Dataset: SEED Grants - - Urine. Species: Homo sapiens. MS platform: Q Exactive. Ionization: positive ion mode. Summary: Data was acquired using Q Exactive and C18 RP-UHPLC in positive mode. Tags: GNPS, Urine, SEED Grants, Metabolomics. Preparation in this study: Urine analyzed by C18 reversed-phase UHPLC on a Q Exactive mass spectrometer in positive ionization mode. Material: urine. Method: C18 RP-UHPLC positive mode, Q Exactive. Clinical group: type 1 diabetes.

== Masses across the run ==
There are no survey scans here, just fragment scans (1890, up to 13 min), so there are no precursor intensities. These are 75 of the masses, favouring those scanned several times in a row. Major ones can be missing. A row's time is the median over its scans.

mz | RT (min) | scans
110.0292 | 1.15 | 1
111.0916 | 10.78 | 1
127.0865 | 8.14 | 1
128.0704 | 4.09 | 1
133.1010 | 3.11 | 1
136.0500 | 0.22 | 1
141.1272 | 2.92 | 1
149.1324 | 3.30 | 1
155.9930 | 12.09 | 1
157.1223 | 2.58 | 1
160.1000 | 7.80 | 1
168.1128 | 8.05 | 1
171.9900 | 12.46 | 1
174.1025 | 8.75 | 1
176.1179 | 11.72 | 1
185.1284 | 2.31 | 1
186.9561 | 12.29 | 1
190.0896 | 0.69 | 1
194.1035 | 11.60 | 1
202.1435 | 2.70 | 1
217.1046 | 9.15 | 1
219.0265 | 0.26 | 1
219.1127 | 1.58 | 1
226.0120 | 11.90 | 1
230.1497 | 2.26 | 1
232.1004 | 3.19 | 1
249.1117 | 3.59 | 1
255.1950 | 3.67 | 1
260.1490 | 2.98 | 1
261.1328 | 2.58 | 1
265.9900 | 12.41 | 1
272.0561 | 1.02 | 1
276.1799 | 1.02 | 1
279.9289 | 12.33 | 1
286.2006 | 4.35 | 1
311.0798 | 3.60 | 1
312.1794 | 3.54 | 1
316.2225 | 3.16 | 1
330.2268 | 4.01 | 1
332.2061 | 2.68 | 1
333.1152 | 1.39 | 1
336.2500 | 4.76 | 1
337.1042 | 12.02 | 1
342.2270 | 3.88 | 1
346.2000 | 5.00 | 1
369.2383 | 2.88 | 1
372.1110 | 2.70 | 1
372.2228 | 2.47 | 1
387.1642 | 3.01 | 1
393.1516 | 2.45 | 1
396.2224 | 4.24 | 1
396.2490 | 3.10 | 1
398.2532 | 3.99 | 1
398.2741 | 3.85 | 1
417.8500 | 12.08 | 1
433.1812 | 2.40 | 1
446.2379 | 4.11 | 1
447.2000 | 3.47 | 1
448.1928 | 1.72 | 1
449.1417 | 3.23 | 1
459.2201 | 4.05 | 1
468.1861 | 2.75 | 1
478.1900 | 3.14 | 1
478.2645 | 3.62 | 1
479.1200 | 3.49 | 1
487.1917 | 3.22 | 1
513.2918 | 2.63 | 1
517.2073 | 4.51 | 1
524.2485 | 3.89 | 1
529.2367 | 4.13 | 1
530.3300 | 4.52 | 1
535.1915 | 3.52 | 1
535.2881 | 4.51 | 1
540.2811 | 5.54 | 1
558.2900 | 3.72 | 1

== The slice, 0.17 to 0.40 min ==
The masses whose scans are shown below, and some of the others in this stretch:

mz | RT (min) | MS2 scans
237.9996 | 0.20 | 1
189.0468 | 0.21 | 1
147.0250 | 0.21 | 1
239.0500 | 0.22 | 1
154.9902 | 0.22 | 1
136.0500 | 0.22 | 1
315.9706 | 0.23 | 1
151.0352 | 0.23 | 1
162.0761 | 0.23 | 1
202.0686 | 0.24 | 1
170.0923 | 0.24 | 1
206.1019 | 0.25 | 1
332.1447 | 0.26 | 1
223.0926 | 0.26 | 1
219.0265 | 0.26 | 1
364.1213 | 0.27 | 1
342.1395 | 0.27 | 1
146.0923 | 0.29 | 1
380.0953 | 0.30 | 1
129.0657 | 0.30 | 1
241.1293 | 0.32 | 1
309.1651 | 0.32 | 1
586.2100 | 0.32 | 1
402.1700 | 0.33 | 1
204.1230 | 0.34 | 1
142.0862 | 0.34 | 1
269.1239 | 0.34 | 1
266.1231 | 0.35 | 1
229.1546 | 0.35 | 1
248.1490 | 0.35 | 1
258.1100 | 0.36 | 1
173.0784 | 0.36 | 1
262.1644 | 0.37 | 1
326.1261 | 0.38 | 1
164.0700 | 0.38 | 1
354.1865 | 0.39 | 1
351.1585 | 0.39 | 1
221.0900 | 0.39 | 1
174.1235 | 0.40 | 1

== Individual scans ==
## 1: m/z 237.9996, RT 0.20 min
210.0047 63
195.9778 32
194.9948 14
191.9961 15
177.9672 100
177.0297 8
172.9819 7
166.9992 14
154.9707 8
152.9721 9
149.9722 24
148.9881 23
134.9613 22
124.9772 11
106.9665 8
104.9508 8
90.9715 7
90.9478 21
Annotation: Reads as inorganic or metal-containing ion. (p = 0.80)

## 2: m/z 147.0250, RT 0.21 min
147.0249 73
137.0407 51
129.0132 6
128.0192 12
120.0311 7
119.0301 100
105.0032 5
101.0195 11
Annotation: Likely magnesium adduct ion: MgC2H7N2O4+. (p = 0.55)

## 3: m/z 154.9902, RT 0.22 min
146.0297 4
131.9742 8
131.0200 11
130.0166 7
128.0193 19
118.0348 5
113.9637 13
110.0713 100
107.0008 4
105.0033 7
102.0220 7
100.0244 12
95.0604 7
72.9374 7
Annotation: Reads as inorganic or metal-containing ion. A better scan would help confirm this. (p = 0.78)

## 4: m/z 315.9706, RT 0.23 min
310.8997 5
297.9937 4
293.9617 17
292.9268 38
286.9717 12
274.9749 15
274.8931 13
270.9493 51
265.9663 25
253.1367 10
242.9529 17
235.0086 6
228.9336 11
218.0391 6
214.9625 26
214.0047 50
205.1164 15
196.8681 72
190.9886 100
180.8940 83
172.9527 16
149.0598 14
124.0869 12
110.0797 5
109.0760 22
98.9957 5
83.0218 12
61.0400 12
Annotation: Reads as inorganic or metal-containing ion. A better scan would help confirm this. (p = 0.69)

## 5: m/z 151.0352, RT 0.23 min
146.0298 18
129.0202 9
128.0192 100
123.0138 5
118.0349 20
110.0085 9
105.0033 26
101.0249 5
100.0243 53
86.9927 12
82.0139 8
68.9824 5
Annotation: Likely magnesium adduct ion: MgC5H7N2O2+. (p = 0.79)

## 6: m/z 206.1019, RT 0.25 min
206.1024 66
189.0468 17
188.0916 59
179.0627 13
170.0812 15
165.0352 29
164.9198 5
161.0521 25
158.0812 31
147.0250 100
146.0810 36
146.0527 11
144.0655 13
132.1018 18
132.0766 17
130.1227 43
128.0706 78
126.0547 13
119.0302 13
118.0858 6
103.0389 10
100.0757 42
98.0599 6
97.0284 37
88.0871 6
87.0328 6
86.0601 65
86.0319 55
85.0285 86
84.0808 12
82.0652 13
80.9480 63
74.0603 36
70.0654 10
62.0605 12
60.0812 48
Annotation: Composition C8H16NO5+; not identified further. (p = 1.00).
Peak assignments: 206.1024 = precursor | 188.0916 = C8H14NO4+ (H2O lost) | 170.0812 = C8H12NO3+ (2 H2O lost) | 158.0812 = C7H12NO3+ (CH4O2 lost) | 146.0810 = C6H12NO3+ (C2H4O2 lost) | 144.0655 = C6H10NO3+ (C2H6O2 lost) | 132.1018 = C6H14NO2+ (C2H2O3 lost) | 128.0706 = C6H10NO2+ (C2H6O3 lost) | 126.0547 = C6H8NO2+ | 118.0858 = C5H12NO2+ (C3H4O3 lost) | 103.0389 = C4H7O3+ | 100.0757 = C5H10NO+ | 98.0599 = C5H8NO+ | 97.0284 = C5H5O2+ | 86.0601 = C4H8NO+ | 85.0285 = C4H5O2+ | 84.0808 = C5H10N+ | 82.0652 = C5H8N+ | 74.0603 = C3H8NO+ | 70.0654 = C4H8N+ | 62.0605 = C2H8NO+ | 60.0812 = C3H10N+

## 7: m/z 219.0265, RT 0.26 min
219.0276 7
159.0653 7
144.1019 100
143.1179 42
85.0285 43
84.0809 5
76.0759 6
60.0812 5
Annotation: Fragments with one fitting formula: 85.0285 C4H5O2+. Often a marker: 85.0285 (the acylcarnitine marker); isomers are possible.

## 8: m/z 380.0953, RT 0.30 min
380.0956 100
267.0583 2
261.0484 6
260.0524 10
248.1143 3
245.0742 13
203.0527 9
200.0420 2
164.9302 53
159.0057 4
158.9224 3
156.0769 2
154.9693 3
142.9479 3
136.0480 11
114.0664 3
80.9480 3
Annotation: Tentative composition C12H23KNO10+. Another ion of the same compound would help confirm this.

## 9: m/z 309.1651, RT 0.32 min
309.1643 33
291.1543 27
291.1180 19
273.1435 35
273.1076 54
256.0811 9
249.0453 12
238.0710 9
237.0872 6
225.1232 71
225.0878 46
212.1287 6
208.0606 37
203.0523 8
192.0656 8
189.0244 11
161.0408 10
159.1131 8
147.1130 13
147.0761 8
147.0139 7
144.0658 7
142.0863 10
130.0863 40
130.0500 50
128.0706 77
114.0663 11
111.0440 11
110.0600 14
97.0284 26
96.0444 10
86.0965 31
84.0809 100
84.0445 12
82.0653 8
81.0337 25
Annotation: [M+H]+ of C12H24N2O7, probably fructosyl-lysine, NC(CCCCNCC(=O)C(O)C(O)C(O)CO)C(=O)O. (p = 0.76). Class: Carboxylic acids and derivatives.
Peak assignments: 309.1643 = precursor | 291.1543 = C12H23N2O6+ (H2O lost) | 273.1435 = C12H21N2O5+ (2 H2O lost) | 225.1232 = C11H17N2O3+ | 225.0878 = C10H13N2O4+ | 212.1287 = C11H18NO3+ | 192.0656 = C10H10NO3+ | 159.1131 = C7H15N2O2+ (piece *CNCCCCC(N)C(=O)O) | 147.1130 = C6H15N2O2+ (piece *NCCCCC(N)C(=O)O) | 147.0761 = C5H11N2O3+ | 144.0658 = C6H10NO3+ | 142.0863 = C7H12NO2+ | 130.0863 = C6H12NO2+ (piece *CCCCC(N)C(=O)O) | 130.0500 = C5H8NO3+ | 128.0706 = C6H10NO2+ | 111.0440 = C6H7O2+ | 110.0600 = C6H8NO+ | 97.0284 = C5H5O2+ | 96.0444 = C5H6NO+ | 86.0965 = C5H12N+ | 84.0809 = C5H10N+ | 84.0445 = C4H6NO+ | 82.0653 = C5H8N+ | 81.0337 = C5H5O+
Chance of each structure for C12H24N2O7 [M+H]+: 0.76 fructosyl-lysine, NC(CCCCNCC(=O)C(O)C(O)C(O)CO)C(=O)O | 0.24 other

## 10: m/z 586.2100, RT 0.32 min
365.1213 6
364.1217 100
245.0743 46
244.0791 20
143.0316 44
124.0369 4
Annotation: Formula candidates: C24H37NNaO14+, score 0.38.

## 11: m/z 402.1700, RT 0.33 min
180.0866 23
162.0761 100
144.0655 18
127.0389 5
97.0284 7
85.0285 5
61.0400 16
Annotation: Likely formula C13H24N2O11 ([M+NH4]+, ion C13H28N3O11+). (p = 0.85).
Peak assignments: 180.0866 = C6H14NO5+ | 162.0761 = C6H12NO4+ | 144.0655 = C6H10NO3+ | 127.0389 = C6H7O3+ | 97.0284 = C5H5O2+ | 85.0285 = C4H5O2+
Chance of each structure for C13H24N2O11 [M+NH4]+: 0.16 NC(=O)NC1OC(CO)C(OC2OC(CO)C(O)C(O)C2O)C(O)C1O | 0.07 1,3-bis[3,4,5-trihydroxy-6-(hydroxymethyl)oxan-2-yl]urea, O=C(NC1OC(CO)C(O)C(O)C1O)NC1OC(CO)C(O)C(O)C1O | 0.77 other

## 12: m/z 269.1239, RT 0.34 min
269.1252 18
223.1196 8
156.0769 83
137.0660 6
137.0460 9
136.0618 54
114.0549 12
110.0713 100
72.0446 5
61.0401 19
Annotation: [M+H]+ of C11H16N4O4; best candidate, uncertain: N-Acetyl-L-carnosine, CC(=O)NCCC(=O)NC(Cc1cnc[nH]1)C(=O)O. (p = 0.57).
Peak assignments: 269.1252 = precursor | 223.1196 = C10H15N4O2+ (CH2O2 lost) | 156.0769 = C6H10N3O2+ | 137.0460 = C5H5N4O+ | 114.0549 = C5H8NO2+ | 110.0713 = C5H8N3+ | 72.0446 = C3H6NO+
Chance of each structure for C11H16N4O4 [M+H]+: 0.57 N-Acetyl-L-carnosine, CC(=O)NCCC(=O)NC(Cc1cnc[nH]1)C(=O)O | 0.43 other

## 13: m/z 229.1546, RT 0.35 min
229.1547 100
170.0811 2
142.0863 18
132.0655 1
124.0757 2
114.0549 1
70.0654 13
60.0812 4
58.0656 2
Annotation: [M]+ of C11H21N2O3, probably Tmap, CC(C(=O)N1CCCC1C(=O)[O-])[N+](C)(C)C. (p = 0.71). Class: Carboxylic acids and derivatives.
Peak assignments: 229.1547 = precursor | 170.0811 = C8H12NO3+ (C3H9N lost) | 142.0863 = C7H12NO2+ (C4H9NO lost) | 132.0655 = C5H10NO3+ (C6H11N lost) | 124.0757 = C7H10NO+ | 114.0549 = C5H8NO2+ | 70.0654 = C4H8N+ pyrrolinium (proline/pyrrolidine immonium) | 60.0812 = C3H10N+ protonated trimethylamine | 58.0656 = C3H8N+
Chance of each structure for C11H20N2O3 [M]+: 0.71 Tmap, CC(C(=O)N1CCCC1C(=O)[O-])[N+](C)(C)C | 0.29 other

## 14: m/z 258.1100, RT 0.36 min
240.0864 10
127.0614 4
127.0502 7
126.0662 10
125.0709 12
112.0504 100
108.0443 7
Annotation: Tentative composition C8H21NO6P+. A better scan would help confirm this.

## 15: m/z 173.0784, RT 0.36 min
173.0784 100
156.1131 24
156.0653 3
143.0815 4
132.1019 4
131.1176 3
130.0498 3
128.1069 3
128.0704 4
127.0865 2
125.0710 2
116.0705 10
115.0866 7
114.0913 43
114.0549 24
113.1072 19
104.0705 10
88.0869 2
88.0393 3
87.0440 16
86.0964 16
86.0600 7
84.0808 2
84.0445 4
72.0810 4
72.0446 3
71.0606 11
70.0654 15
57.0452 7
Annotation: Reads as inorganic or metal-containing ion. A better scan would help confirm this. (p = 0.78)

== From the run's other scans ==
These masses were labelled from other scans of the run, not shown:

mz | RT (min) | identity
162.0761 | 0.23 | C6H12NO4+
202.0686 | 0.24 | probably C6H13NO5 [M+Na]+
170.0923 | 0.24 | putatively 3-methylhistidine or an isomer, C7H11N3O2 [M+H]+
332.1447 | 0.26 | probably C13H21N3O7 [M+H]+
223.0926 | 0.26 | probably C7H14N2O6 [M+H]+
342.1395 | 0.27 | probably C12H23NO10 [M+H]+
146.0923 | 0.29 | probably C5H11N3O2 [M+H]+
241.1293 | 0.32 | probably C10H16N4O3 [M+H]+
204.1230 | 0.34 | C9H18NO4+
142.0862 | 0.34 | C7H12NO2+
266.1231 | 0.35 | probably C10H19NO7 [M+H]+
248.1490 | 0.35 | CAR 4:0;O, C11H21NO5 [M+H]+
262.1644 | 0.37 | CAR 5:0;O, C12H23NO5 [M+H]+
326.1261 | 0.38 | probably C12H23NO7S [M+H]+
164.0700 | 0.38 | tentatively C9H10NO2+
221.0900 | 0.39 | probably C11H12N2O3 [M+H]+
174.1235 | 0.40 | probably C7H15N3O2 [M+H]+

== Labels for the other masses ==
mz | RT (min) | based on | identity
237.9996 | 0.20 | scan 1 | probably an inorganic or metal-containing ion
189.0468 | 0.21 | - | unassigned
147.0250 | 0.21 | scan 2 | probably a magnesium adduct ion
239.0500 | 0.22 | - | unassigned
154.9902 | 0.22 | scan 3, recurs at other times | probably an inorganic or metal-containing ion (perhaps background, or a peak's tail)
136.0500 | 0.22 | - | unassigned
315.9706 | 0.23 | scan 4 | probably an inorganic or metal-containing ion
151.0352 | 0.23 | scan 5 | probably a magnesium adduct ion
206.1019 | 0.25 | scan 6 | C8H16NO5+
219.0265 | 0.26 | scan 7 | unassigned
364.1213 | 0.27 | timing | probably [M+Na]+ of the molecule that gives 342.1395 (C12H23NO10)
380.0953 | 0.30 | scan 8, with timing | probably [M+K]+ of the molecule that gives 342.1395 (C12H23NO10)
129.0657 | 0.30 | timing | probably [M+H-NH3]+ of the molecule that gives 146.0923 (C5H11N3O2)
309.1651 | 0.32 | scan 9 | likely fructosyl-lysine, C12H24N2O7 [M+H]+
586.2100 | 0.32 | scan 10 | unassigned
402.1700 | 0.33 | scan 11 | probably C13H24N2O11 [M+NH4]+
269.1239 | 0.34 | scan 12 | tentatively N-Acetyl-L-carnosine, C11H16N4O4 [M+H]+
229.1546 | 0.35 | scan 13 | likely Tmap, C11H21N2O3 [M]+
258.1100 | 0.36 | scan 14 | tentatively C8H21NO6P+
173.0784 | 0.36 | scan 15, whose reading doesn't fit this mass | unassigned
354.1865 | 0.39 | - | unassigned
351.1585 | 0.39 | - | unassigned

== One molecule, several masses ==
- At 0.27 min, 3 masses probably come from one molecule, C12H23NO10: 342.1395 [M+H]+, 364.1213 [M+Na]+ and 380.0953 [M+K]+.
- At 0.29 min, 2 masses probably come from one molecule, C5H11N3O2: 146.0923 [M+H]+ and 129.0657 [M+H-NH3]+.